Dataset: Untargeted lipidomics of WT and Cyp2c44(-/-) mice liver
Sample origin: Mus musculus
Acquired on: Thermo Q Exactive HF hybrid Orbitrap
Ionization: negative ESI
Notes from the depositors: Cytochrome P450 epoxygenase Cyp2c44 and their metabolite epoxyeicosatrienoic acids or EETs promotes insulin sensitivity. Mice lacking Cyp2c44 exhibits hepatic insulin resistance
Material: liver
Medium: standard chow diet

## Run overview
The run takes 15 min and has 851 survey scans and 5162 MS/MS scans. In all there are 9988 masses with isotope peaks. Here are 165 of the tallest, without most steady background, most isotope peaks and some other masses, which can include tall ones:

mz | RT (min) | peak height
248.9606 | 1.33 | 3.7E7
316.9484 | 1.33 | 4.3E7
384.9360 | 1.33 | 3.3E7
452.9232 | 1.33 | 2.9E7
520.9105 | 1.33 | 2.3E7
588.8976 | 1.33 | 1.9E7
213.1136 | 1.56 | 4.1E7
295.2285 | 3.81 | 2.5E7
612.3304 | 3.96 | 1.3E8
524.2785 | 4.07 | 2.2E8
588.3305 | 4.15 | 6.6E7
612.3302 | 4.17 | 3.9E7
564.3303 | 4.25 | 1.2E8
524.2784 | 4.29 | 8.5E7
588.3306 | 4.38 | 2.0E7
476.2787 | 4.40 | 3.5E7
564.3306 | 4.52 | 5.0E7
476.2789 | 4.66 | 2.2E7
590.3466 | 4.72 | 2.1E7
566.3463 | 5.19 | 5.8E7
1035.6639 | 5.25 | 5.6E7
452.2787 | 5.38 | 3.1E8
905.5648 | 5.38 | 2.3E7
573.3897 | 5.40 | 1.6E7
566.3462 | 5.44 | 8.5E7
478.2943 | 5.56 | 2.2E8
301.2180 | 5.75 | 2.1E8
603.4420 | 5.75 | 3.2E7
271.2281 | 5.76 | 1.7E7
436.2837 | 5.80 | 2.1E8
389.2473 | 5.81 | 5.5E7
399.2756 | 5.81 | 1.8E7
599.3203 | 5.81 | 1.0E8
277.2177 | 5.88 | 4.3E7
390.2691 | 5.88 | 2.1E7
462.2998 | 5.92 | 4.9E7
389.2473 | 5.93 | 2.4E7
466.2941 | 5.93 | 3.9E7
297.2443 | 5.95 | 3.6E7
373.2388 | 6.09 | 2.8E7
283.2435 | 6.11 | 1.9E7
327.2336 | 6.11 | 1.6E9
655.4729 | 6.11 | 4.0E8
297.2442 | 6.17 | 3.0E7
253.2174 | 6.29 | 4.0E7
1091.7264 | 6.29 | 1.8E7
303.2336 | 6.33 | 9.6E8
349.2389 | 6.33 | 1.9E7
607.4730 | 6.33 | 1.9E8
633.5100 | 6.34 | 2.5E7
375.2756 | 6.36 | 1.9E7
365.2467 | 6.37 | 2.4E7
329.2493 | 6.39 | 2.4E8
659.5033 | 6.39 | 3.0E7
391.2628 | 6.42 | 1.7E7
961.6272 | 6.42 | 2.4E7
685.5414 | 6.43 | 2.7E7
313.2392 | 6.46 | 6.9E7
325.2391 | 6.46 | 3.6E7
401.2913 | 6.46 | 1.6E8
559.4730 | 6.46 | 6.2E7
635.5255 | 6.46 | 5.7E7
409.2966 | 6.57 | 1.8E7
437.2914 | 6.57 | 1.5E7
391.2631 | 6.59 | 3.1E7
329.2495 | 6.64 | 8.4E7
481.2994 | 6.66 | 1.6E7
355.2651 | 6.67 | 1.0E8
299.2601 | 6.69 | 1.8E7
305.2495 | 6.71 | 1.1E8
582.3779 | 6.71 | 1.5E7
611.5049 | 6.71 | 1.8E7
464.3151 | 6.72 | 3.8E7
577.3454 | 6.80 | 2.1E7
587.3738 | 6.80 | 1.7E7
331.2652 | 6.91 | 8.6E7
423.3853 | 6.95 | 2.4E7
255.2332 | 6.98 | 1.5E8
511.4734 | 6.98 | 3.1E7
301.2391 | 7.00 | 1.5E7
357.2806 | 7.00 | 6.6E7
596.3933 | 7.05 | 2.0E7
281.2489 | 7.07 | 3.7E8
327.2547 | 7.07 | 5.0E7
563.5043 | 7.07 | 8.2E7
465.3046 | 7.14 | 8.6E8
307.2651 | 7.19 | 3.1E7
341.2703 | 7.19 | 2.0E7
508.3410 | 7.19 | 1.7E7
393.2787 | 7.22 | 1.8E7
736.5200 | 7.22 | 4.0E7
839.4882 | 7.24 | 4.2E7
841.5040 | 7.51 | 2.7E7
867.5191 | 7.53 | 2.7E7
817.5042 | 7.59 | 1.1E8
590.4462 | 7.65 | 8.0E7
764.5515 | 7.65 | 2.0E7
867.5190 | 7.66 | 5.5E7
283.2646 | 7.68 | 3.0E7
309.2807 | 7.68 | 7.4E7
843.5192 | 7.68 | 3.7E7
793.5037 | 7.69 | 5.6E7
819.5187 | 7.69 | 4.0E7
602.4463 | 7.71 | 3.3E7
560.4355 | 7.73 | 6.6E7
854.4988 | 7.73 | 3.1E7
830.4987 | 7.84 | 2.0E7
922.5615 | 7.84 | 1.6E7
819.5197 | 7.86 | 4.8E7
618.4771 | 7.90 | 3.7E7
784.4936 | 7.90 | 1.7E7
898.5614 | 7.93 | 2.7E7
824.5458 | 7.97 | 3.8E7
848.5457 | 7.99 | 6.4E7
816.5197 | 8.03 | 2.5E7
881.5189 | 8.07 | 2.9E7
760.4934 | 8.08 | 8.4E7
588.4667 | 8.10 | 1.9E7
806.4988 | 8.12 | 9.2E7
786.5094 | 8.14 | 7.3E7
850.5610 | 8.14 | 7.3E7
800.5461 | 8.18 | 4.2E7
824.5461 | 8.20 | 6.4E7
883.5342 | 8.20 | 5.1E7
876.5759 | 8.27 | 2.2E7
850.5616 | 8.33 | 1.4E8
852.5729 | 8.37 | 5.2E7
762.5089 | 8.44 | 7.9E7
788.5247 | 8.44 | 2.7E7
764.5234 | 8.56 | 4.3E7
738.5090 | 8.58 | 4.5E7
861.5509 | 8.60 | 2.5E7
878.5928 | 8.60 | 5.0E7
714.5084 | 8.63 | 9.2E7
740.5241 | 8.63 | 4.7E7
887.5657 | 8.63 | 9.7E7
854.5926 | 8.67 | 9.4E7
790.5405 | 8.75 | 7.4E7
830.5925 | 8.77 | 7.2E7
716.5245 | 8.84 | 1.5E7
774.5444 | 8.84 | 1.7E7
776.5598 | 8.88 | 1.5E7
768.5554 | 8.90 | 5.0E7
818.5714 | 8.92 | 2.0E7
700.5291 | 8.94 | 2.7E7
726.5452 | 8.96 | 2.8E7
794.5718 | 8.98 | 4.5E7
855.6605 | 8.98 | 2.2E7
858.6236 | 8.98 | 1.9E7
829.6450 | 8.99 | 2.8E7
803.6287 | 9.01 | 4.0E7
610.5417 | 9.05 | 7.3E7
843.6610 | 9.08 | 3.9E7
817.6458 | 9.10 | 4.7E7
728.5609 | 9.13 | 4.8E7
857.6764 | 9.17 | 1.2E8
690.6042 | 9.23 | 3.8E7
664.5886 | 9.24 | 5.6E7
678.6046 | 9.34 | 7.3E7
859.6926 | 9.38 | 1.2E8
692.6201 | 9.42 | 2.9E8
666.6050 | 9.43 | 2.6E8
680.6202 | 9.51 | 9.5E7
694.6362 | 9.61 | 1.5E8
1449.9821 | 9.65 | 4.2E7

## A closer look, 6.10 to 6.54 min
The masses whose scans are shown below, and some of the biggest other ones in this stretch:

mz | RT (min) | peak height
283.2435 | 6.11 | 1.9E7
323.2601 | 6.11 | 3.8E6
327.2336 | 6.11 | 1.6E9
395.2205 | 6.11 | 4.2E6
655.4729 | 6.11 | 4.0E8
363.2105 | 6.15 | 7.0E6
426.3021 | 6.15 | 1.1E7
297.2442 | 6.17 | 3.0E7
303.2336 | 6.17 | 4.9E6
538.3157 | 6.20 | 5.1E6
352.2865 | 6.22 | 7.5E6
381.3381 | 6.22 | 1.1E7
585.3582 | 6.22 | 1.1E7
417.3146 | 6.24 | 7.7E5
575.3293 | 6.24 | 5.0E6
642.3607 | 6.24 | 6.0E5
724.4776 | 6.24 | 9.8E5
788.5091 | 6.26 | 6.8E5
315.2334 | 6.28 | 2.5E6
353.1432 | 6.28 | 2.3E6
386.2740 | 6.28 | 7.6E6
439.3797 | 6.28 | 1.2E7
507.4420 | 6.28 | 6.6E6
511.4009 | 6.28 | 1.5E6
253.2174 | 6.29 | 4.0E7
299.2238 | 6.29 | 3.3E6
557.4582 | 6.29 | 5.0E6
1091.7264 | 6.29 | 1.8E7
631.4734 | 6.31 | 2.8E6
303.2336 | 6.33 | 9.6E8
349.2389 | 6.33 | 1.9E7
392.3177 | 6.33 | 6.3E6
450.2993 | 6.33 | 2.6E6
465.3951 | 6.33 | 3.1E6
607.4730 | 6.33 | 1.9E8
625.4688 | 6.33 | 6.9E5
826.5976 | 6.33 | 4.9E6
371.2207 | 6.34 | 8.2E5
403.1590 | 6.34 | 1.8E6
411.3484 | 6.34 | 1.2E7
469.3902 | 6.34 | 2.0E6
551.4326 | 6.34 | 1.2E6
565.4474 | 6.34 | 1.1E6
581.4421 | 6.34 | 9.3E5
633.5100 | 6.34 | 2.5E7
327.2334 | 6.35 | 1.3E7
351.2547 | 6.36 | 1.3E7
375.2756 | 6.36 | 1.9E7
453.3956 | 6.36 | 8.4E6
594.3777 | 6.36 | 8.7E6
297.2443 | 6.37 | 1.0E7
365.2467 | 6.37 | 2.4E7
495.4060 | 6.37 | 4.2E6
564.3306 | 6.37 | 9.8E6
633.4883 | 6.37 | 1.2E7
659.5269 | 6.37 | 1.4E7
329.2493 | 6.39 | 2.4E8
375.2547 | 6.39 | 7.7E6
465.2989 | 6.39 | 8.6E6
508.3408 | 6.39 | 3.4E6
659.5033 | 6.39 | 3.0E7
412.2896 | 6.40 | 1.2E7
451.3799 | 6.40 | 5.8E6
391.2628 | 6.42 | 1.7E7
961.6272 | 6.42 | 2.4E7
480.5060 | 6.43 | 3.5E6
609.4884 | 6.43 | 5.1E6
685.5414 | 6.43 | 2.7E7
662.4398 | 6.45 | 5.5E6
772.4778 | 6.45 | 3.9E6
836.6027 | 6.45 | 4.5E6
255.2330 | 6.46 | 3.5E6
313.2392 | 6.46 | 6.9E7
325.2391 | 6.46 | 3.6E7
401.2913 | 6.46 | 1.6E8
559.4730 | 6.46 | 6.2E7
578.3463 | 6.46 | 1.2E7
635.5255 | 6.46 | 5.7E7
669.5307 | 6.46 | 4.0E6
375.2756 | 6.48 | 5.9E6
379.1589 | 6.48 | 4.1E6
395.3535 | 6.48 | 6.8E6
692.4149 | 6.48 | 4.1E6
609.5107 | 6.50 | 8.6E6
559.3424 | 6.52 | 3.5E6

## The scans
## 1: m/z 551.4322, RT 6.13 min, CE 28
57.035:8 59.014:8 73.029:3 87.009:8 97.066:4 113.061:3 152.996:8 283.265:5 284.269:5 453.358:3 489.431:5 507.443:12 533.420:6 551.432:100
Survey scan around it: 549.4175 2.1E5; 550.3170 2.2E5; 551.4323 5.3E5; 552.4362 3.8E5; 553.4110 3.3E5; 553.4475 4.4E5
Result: Composition C33H59O6-; not identified further. Estimated probability 0.97.
Fragment ions: 551.432 = C33H59O6- precursor | 533.420 = C33H57O5- (H2O lost) | 507.443 = C32H59O4- (CO2 lost) | 489.431 = C32H57O3- (CH2O3 lost) | 453.358 = C27H49O5- (C6H10O lost) | 283.265 = C18H35O2- | 113.061 = C6H9O2- | 97.066 = C6H9O- | 87.009 = C3H3O3- | 73.029 = C3H5O2- | 59.014 = C2H3O2- | 57.035 = C3H5O-

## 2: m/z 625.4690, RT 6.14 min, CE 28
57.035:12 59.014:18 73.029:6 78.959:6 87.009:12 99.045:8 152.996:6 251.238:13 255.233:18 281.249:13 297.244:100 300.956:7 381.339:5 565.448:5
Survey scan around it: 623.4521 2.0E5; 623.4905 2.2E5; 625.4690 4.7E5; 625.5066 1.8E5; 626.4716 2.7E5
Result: Best ion formula, uncertain: C36H65O8-. Estimated probability 0.61.
Fragment ions: 565.448 = C34H61O6- (C2H4O2 lost) | 381.339 = C24H45O3- | 297.244 = C18H33O3- | 281.249 = C18H33O2- | 255.233 = C16H31O2- | 251.238 = C17H31O- | 99.045 = C5H7O2- | 87.009 = C3H3O3- | 73.029 = C3H5O2- | 59.014 = C2H3O2- | 57.035 = C3H5O-

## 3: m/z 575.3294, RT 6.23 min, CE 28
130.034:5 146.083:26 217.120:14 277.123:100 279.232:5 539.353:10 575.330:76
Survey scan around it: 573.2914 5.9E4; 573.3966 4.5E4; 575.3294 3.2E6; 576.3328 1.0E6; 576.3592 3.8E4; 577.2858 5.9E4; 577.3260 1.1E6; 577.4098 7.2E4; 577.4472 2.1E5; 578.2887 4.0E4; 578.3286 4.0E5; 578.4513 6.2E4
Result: Ion C29H52ClN2O5S-, likely [M+Cl]- of C29H52N2O5S; structure open. Estimated probability 0.75.
Possible structures for C29H52N2O5S [M+Cl]- (probability): CCCCCC=CCC=CCCCCCCCC(=O)SCCNC(=O)CCNC(=O)C(O)C(C)(C)CO (in silico) (22%) | not listed (78%)
Fragment ions: 575.330 = C29H52ClN2O5S- precursor | 539.353 = C29H51N2O5S- (HCl lost) | 217.120 = C9H17N2O4- | 146.083 = C6H12NO3- | 130.034 = C5H8NOS-

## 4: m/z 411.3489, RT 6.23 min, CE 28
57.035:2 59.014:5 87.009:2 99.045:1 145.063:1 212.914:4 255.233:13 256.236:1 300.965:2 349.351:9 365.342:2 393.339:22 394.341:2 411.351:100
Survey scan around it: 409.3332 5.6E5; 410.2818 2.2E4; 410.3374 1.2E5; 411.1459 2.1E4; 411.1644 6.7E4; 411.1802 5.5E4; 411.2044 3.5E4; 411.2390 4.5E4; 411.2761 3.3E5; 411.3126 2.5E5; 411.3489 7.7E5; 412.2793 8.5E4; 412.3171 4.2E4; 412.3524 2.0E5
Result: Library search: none. Formula: undetermined. Precursor loses H2O to 393.339. Fragments with one fitting formula: 145.063 C5H9N2O3-, 99.045 C5H7O2-, 87.009 C3H3O3-, 59.014 C2H3O2-, 57.035 C3H5O-. The spectrum may be mixed.

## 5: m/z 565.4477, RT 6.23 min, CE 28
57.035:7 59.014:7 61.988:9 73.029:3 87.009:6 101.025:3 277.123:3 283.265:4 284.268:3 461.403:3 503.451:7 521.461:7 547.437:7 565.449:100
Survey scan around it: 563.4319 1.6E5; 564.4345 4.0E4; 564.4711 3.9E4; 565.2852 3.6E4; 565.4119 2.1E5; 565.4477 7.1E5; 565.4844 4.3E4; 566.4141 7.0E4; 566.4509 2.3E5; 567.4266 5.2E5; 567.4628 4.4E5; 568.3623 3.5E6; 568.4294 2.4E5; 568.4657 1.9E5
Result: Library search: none. Formula: undetermined. Precursor loses H2O to 547.437. Fragments with one fitting formula: 101.025 C4H5O3-, 87.009 C3H3O3-, 59.014 C2H3O2-, 57.035 C3H5O-.

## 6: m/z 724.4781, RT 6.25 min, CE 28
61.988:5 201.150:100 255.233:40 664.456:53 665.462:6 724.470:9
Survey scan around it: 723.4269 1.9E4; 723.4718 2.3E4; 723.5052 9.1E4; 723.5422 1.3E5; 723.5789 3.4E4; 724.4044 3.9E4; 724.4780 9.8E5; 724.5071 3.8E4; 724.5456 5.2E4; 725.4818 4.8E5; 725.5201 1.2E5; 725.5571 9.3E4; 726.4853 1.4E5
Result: Composition C36H71NO11P-; not identified further. Estimated probability 0.99.
Fragment ions: 724.470 = C36H71NO11P- precursor | 664.456 = C34H67NO9P- (C2H4O2 lost) | 255.233 = C16H31O2- | 201.150 = C11H21O3-

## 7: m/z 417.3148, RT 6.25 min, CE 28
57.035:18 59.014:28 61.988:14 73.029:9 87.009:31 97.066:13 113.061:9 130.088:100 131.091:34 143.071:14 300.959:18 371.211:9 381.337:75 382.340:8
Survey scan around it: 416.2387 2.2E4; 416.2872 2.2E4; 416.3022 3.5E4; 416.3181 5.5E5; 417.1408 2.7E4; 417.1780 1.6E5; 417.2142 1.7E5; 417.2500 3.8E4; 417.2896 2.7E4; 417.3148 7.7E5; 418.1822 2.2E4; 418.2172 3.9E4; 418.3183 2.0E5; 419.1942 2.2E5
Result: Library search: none. Formula: undetermined. Precursor loses HCl to 381.337. Fragments with one fitting formula: 130.088 C6H12NO2-, 113.061 C6H9O2-, 97.066 C6H9O-, 87.009 C3H3O3-, 59.014 C2H3O2-, 57.035 C3H5O-.

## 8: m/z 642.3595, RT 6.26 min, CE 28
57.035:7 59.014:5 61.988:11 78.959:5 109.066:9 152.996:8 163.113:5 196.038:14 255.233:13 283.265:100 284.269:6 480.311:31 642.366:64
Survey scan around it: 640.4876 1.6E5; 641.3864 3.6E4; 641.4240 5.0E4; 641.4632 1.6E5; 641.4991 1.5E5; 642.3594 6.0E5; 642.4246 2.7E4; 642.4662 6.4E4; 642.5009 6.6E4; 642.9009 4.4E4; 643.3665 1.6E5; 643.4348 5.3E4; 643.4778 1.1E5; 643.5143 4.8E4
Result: Composition C29H57NO12P-; not identified further. Estimated probability 0.99.
Fragment ions: 642.366 = C29H57NO12P- precursor | 480.311 = C23H47NO7P- (C6H10O5 lost) | 283.265 = C18H35O2- | 255.233 = C16H31O2- | 196.038 = C5H11NO5P- | 163.113 = C11H15O- | 152.996 = C3H6O5P- | 109.066 = C7H9O- | 78.959 = O3P- | 59.014 = C2H3O2- | 57.035 = C3H5O-

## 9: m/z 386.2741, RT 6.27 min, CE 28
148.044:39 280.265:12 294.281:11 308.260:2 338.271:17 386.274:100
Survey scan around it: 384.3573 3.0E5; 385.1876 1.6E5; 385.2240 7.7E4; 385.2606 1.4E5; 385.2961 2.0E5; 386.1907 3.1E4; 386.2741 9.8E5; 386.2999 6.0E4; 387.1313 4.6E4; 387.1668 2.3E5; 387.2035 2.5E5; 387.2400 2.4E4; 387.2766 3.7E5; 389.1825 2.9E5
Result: [M-H]- of C21H41NO3S: Met-C16:0, CCCCCCCCCCCCCCCC(=O)NC(CCSC)C(=O)O, or an isomer much like it. Estimated probability 0.93.
Fragment ions: 386.274 = C21H40NO3S- precursor | 338.271 = C20H36NO3- (CH4S lost) | 308.260 = C19H34NO2- (C2H6OS lost) | 294.281 = C19H36NO- (C2H4O2S lost) | 280.265 = C18H34NO- (C3H6O2S lost) | 148.044 = C5H10NO2S-

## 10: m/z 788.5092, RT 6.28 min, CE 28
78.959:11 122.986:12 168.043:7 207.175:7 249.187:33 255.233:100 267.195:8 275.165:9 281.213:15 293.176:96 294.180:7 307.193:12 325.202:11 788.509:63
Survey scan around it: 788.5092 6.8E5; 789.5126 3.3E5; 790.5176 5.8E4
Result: Best ion formula, uncertain: C41H75NO11P-.
Fragment ions: 788.509 = C41H75NO11P- precursor | 325.202 = C18H29O5- | 307.193 = C18H27O4- | 293.176 = C17H25O4- | 281.213 = C17H29O3- | 275.165 = C17H23O3- | 255.233 = C16H31O2- | 249.187 = C16H25O2- | 207.175 = C14H23O- | 168.043 = C4H11NO4P- | 122.986 = C2H4O4P- | 78.959 = O3P-

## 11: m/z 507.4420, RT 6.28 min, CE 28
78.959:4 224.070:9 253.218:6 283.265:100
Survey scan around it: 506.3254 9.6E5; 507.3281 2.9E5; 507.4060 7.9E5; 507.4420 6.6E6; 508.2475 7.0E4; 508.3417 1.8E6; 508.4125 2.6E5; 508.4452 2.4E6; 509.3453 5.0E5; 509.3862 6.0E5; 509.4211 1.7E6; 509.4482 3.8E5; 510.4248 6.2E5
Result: Ion C32H59O4-, likely [M-H]- of C32H60O4; structure open. Estimated probability 0.71.
Fragment ions: 283.265 = C18H35O2- | 253.218 = C16H29O2-

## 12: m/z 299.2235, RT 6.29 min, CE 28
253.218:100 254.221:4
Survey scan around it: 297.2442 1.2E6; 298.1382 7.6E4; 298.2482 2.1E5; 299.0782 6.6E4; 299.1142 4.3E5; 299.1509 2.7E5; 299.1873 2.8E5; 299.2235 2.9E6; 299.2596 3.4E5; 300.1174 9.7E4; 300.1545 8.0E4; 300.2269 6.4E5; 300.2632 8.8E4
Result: Composition C17H31O4-; not identified further. Estimated probability 1.00. Class: Fatty Acyls.
Fragment ions: 253.218 = C16H29O2- (CH2O2 lost)

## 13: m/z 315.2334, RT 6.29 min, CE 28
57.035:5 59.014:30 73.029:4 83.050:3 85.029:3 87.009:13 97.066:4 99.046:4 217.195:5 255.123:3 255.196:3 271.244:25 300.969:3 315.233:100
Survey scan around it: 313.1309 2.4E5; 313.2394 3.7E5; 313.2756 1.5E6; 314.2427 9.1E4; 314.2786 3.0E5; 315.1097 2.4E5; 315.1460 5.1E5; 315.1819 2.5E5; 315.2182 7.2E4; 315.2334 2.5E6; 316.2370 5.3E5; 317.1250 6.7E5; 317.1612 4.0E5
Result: Best ion formula, uncertain: C21H31O2-. Estimated probability 0.67.
Fragment ions: 315.233 = C21H31O2- precursor | 271.244 = C20H31- (CO2 lost) | 99.046 = C5H7O2- | 97.066 = C6H9O- | 85.029 = C4H5O2- | 83.050 = C5H7O- | 73.029 = C3H5O2- | 59.014 = C2H3O2- | 57.035 = C3H5O-

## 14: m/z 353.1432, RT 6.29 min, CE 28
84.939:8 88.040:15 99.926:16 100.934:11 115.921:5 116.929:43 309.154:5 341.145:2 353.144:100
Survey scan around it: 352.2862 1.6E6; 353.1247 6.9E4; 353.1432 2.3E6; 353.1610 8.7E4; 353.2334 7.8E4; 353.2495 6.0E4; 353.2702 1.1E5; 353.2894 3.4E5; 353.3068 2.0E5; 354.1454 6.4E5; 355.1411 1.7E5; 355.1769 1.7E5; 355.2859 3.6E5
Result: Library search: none. Formula: undetermined. Precursor loses CO2 to 309.154. Fragments with one fitting formula: 88.040 C3H6NO2-.

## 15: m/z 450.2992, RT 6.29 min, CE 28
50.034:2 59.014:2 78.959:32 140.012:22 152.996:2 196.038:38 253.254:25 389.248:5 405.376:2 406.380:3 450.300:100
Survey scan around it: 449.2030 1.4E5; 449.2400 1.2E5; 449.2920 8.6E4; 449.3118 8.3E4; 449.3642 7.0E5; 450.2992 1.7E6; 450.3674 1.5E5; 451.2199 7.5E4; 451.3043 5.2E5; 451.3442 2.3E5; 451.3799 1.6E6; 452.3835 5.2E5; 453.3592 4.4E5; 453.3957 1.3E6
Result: Composition C22H45NO6P-; not identified further. Estimated probability 1.00.
Fragment ions: 450.300 = C22H45NO6P- precursor | 389.248 = C20H38O5P- (C2H7NO lost) | 253.254 = C17H33O- (C5H12NO5P lost) | 196.038 = C5H11NO5P- | 152.996 = C3H6O5P- | 140.012 = C2H7NO4P- | 78.959 = O3P- | 59.014 = C2H3O2-

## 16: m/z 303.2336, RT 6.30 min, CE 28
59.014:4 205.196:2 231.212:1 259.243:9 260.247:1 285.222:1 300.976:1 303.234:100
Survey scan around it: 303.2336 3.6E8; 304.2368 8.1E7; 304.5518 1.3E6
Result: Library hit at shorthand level: FA 20:4 | C20H32O2 | [M-H]-.
Fragment ions: 303.234 = C20H31O2- precursor | 285.222 = C20H29O- (H2O lost) | 259.243 = C19H31- (CO2 lost) | 231.212 = C17H27- (C3H4O2 lost) | 205.196 = C15H25- (C5H6O2 lost) | 59.014 = C2H3O2-

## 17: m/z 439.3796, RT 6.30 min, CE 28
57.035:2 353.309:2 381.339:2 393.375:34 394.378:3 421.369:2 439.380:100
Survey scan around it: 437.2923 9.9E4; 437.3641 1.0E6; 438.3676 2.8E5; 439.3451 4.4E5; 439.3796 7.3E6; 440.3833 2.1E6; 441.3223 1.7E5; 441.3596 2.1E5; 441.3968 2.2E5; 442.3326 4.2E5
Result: Composition C27H51O4-; not identified further. Estimated probability 1.00.
Fragment ions: 439.380 = C27H51O4- precursor | 421.369 = C27H49O3- (H2O lost) | 393.375 = C26H49O2- (CH2O2 lost) | 381.339 = C24H45O3- (C3H6O lost) | 57.035 = C3H5O-

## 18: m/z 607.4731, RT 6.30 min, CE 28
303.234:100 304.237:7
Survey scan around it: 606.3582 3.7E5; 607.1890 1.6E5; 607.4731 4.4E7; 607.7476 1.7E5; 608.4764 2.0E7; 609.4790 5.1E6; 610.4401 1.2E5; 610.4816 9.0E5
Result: Elutes with scan 16, and together they fit one molecule, C20H32O2, as [M-H]- there and [2M-H]- here. That would make the ion C40H63O4-.
Fragment ions: 303.234 = C20H31O2-

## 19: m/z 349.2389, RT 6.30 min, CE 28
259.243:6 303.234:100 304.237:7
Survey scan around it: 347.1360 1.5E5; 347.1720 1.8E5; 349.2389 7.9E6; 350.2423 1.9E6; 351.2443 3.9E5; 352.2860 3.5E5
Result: Composition C21H33O4-; not identified further. Estimated probability 1.00.
Fragment ions: 303.234 = C20H31O2- (CH2O2 lost) | 259.243 = C19H31- (C2H2O4 lost)

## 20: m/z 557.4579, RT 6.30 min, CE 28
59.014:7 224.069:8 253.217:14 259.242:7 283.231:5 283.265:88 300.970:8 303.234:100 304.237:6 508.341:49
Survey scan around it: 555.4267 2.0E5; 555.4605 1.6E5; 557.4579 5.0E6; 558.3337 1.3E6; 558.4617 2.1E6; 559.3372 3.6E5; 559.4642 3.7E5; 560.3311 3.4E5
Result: Best ion formula, uncertain: C36H61O4-. Estimated probability 0.80.
Possible structures for C36H62O4 [M-H]- (probability): CCCCCC=CCC=CCC=CCC=CCCCC(=O)OC(CCCCCC)CCCCCCCCC(=O)O (11%) | CCCCCC=CCC=CCC=CCC=CCCCC(=O)OC(CCCCCCCC)CCCCCCC(=O)O (8%) | CCCCCC=CCC=CCC=CCC=CCCCC(=O)OC(CCCCCCCCC)CCCCCC(=O)O (8%) | CCCCCC=CCC=CCC=CCC=CCCCC(=O)OC(CCCCCCC)CCCCCCCC(=O)O (7%) | CCC=CCC=CCC=CCC=CCCCCCCC(=O)OC(CCCCCCCC)CCCCCCC(=O)O (7%) | not listed (59%)
Fragment ions: 303.234 = C20H31O2- | 283.265 = C18H35O2- | 253.217 = C16H29O2- | 59.014 = C2H3O2-

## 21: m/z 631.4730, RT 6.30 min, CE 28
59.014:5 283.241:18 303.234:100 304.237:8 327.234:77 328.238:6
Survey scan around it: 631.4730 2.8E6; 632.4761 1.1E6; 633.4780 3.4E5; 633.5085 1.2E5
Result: Composition C42H63O4-; not identified further. Estimated probability 0.98.
Fragment ions: 327.234 = C22H31O2- | 303.234 = C20H31O2- | 59.014 = C2H3O2-

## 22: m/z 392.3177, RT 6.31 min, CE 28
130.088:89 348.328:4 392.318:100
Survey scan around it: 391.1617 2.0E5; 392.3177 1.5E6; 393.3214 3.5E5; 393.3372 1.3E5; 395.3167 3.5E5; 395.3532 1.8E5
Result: Probably FA 18:2 amide of leucine, C24H43NO3, as [M-H]-. Estimated probability 0.78.
Fragment ions: 392.318 = C24H42NO3- precursor | 348.328 = C23H42NO- (CO2 lost) | 130.088 = C6H12NO2-

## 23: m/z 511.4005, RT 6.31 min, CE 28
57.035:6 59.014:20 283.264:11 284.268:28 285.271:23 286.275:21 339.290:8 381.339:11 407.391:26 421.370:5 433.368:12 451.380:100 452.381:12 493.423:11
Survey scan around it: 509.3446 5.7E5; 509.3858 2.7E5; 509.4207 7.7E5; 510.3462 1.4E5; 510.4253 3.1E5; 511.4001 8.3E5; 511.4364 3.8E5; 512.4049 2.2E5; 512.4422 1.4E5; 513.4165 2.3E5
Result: Best ion formula, uncertain: C30H55O6-. A better scan would help confirm this. Estimated probability 0.90.
Fragment ions: 451.380 = C28H51O4- (C2H4O2 lost) | 433.368 = C28H49O3- (C2H6O3 lost) | 421.370 = C27H49O3- (C3H6O3 lost) | 407.391 = C27H51O2- (C3H4O4 lost) | 381.339 = C24H45O3- (C6H10O3 lost) | 339.290 = C21H39O3- (C9H16O3 lost) | 283.264 = C18H35O2- | 59.014 = C2H3O2- | 57.035 = C3H5O-

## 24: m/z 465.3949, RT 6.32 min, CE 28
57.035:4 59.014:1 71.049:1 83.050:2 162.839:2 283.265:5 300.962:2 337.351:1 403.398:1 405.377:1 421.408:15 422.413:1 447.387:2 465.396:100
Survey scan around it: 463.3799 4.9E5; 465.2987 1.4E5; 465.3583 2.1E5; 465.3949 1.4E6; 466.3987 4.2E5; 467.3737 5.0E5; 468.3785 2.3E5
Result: Ion C29H53O4-, likely [M-H]- of C29H54O4; structure open.

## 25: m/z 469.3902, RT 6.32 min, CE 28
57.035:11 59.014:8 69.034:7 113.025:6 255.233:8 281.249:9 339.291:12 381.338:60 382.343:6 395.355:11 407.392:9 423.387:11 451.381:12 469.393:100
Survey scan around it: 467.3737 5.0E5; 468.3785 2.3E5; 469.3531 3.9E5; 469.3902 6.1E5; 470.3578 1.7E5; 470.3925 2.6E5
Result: Composition C28H53O5-; not identified further. Estimated probability 0.99.
Fragment ions: 469.393 = C28H53O5- precursor | 451.381 = C28H51O4- (H2O lost) | 423.387 = C27H51O3- (CH2O2 lost) | 381.338 = C24H45O3- (C4H8O2 lost) | 339.291 = C21H39O3- (C7H14O2 lost) | 281.249 = C18H33O2- (C10H20O3 lost) | 255.233 = C16H31O2- | 113.025 = C5H5O3- | 69.034 = C4H5O- | 59.014 = C2H3O2- | 57.035 = C3H5O-

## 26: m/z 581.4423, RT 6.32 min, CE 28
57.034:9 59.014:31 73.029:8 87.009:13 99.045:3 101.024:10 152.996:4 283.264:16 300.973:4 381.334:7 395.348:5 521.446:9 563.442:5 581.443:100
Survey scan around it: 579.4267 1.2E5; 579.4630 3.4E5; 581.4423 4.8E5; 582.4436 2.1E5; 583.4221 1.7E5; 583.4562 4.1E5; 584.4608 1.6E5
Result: Best ion formula, uncertain: C34H61O7-. Estimated probability 0.58.
Fragment ions: 581.443 = C34H61O7- precursor | 283.264 = C18H35O2- | 101.024 = C4H5O3- | 99.045 = C5H7O2- | 87.009 = C3H3O3- | 59.014 = C2H3O2- | 57.034 = C3H5O-

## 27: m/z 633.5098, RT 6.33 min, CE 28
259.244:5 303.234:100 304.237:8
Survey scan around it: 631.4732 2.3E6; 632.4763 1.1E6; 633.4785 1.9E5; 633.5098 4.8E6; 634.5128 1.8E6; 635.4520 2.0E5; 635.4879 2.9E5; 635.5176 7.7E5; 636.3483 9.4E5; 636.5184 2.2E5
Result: Best ion formula, uncertain: C39H69O6-. Estimated probability 0.76.
Fragment ions: 303.234 = C20H31O2- | 259.244 = C19H31-

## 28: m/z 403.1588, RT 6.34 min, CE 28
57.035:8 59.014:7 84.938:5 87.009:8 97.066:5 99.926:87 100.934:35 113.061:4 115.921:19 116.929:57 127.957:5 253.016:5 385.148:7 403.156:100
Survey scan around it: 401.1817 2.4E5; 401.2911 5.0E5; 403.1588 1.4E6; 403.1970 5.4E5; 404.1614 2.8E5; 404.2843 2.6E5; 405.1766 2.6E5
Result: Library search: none. Formula: undetermined. Fragments with one fitting formula: 97.066 C6H9O-, 87.009 C3H3O3-, 59.014 C2H3O2-, 57.035 C3H5O-.

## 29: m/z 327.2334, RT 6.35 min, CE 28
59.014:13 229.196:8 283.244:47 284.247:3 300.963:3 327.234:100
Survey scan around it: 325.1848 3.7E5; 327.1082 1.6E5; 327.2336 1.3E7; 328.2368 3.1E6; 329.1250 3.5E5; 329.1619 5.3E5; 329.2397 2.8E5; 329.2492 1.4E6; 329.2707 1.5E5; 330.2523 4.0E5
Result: Ion C22H31O2-, likely [M-H]- of C22H32O2; structure open. Estimated probability 0.94.
Fragment ions: 327.234 = C22H31O2- precursor | 283.244 = C21H31- (CO2 lost) | 229.196 = C17H25- (C5H6O2 lost) | 59.014 = C2H3O2-

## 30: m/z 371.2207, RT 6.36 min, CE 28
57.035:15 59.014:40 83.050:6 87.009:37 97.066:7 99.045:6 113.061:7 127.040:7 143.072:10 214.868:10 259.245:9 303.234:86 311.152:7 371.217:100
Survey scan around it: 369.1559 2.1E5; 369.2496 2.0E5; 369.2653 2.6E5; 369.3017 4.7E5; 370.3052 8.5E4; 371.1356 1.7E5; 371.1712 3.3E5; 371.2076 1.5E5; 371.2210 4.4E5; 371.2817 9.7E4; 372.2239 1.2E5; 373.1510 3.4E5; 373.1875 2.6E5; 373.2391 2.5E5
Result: Elutes with scan 16, and together they fit one molecule, C20H32O2, as [M-H]- there and [M-H+HCOONa]- here. Going by this scan only: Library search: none. Formula: undetermined. Fragments with one fitting formula: 143.072 C7H11O3-, 127.040 C6H7O3-, 113.061 C6H9O2-, 99.045 C5H7O2-, 97.066 C6H9O-, 87.009 C3H3O3-, 59.014 C2H3O2-, 57.035 C3H5O-. The spectrum may be mixed.

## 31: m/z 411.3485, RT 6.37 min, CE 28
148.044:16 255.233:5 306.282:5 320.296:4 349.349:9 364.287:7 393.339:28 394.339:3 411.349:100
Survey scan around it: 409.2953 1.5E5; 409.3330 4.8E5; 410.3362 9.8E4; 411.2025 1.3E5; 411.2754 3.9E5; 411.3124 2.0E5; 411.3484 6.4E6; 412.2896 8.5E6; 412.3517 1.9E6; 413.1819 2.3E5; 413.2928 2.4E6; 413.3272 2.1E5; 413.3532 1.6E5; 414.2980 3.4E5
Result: Composition C25H47O4-; not identified further. A better scan would help confirm this. Estimated probability 0.96.
Fragment ions: 411.349 = C25H47O4- precursor | 393.339 = C25H45O3- (H2O lost) | 349.349 = C24H45O- (CH2O3 lost) | 255.233 = C16H31O2- (C9H16O2 lost)

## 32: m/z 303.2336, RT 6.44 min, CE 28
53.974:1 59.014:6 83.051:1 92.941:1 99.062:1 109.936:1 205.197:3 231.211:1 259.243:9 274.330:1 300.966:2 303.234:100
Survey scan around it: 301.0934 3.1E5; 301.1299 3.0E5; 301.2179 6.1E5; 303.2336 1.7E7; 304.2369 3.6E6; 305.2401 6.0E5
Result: Ion C20H31O2-, likely [M-H]- of C20H32O2; structure open. Estimated probability 0.94.
Fragment ions: 303.234 = C20H31O2- precursor | 259.243 = C19H31- (CO2 lost) | 231.211 = C17H27- (C3H4O2 lost) | 205.197 = C15H25- (C5H6O2 lost) | 83.051 = C5H7O- | 59.014 = C2H3O2-

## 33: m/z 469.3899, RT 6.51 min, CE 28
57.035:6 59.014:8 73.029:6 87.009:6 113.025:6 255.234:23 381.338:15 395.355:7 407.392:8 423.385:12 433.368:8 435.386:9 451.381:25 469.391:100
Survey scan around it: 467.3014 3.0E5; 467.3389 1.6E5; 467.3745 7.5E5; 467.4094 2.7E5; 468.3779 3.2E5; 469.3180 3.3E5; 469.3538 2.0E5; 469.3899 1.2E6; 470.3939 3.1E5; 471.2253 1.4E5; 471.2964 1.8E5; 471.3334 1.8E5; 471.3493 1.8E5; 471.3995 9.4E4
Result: Composition C28H53O5-; not identified further. Estimated probability 0.99.
Fragment ions: 469.391 = C28H53O5- precursor | 451.381 = C28H51O4- (H2O lost) | 433.368 = C28H49O3- (2 H2O lost) | 423.385 = C27H51O3- (CH2O2 lost) | 395.355 = C25H47O3- (C3H6O2 lost) | 381.338 = C24H45O3- (C4H8O2 lost) | 255.234 = C16H31O2- | 113.025 = C5H5O3- | 87.009 = C3H3O3- | 73.029 = C3H5O2- | 59.014 = C2H3O2- | 57.035 = C3H5O-

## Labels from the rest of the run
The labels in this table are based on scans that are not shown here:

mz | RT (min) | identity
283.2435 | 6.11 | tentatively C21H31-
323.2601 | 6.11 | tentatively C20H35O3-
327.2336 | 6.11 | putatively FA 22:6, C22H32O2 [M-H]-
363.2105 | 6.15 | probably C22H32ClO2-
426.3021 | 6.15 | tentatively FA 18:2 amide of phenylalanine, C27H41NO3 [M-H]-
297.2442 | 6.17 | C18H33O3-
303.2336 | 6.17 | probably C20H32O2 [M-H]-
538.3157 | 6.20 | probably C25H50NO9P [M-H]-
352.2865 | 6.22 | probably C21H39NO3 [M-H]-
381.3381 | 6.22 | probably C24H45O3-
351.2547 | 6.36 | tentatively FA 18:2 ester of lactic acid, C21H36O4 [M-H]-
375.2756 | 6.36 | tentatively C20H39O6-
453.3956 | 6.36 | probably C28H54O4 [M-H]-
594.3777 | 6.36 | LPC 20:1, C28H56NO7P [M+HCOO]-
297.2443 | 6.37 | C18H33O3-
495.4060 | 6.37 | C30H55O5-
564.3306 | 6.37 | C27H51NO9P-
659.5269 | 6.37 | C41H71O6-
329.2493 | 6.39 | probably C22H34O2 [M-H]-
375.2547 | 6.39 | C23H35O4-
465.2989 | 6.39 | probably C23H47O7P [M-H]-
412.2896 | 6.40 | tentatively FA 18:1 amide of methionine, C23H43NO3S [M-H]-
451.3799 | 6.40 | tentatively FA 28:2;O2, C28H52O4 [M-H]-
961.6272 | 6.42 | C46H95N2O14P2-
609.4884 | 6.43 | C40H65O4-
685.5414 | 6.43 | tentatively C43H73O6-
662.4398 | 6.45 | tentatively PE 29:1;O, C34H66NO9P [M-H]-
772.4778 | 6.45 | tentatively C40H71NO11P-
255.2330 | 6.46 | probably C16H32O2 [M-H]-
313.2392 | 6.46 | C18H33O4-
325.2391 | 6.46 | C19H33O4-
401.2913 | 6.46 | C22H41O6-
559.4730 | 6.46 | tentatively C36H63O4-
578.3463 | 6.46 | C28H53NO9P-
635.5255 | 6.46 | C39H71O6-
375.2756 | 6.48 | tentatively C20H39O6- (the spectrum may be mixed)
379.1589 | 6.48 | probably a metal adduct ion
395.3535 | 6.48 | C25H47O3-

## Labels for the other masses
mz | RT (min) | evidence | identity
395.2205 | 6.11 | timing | probably [M-H+HCOONa]- of the molecule that gives 327.2336 (putatively FA 22:6)
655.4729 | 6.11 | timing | probably [2M-H]- of the molecule that gives 327.2336 (putatively FA 22:6)
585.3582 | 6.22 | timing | probably [M+HCOO]- of the molecule that gives 575.3293 (C29H52N2O5S)
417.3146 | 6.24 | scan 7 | unlabelled
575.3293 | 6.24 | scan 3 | probably C29H52N2O5S [M+Cl]-
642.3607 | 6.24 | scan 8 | C29H57NO12P-
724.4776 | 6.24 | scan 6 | C36H71NO11P-
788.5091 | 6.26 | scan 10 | tentatively C41H75NO11P-
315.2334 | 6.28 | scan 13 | tentatively C21H31O2-
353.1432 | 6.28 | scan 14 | unlabelled
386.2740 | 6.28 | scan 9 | Met-C16:0 or an isomer, C21H41NO3S [M-H]-
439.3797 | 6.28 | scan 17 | C27H51O4-
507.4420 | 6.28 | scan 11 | probably C32H60O4 [M-H]-
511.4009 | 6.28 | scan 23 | tentatively C30H55O6-
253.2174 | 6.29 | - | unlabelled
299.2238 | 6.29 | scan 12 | C17H31O4-
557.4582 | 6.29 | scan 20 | tentatively C36H61O4-
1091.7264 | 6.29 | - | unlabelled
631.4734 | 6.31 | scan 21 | C42H63O4-
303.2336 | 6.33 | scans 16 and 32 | putatively FA 20:4, C20H32O2 [M-H]-
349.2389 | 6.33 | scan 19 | C21H33O4-
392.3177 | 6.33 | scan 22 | likely FA 18:2 amide of leucine, C24H43NO3 [M-H]-
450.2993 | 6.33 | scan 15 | C22H45NO6P-
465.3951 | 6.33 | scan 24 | probably C29H54O4 [M-H]-
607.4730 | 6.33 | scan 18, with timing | probably [2M-H]- of the molecule that gives 303.2336 (putatively FA 20:4)
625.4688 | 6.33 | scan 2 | tentatively C36H65O8-
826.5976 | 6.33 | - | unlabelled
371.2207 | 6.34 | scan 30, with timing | probably [M-H+HCOONa]- of the molecule that gives 303.2336 (putatively FA 20:4)
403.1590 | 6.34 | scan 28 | unlabelled
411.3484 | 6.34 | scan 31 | probably C25H47O4-
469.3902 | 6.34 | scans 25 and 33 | C28H53O5-
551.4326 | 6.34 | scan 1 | C33H59O6-
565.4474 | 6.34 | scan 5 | unlabelled
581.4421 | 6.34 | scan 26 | tentatively C34H61O7-
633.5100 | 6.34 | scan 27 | tentatively C39H69O6-
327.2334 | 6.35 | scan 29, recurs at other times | probably C22H32O2 [M-H]- (perhaps background, or a peak's tail)
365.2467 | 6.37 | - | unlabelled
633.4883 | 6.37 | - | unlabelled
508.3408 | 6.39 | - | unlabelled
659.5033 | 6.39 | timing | probably [2M-H]- of the molecule that gives 329.2493 (C22H34O2)
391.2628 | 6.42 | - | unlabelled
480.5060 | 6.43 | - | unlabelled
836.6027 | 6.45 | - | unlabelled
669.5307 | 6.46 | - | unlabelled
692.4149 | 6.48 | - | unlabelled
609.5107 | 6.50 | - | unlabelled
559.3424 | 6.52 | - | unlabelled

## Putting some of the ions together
- At 6.11 min, 3 masses probably come from one molecule, putatively FA 22:6 (C22H32O2): 327.2336 [M-H]-, 395.2205 [M-H+HCOONa]- and 655.4729 [2M-H]-.
- At 6.24 min, 2 masses probably come from one molecule, C29H52N2O5S: 575.3293 [M+Cl]- and 585.3582 [M+HCOO]-.
- At 6.33 min, 3 masses probably come from one molecule, putatively FA 20:4 (C20H32O2): 303.2336 [M-H]-, 371.2207 [M-H+HCOONa]- and 607.4730 [2M-H]-.
- At 6.39 min, 2 masses probably come from one molecule, C22H34O2: 329.2493 [M-H]- and 659.5033 [2M-H]-.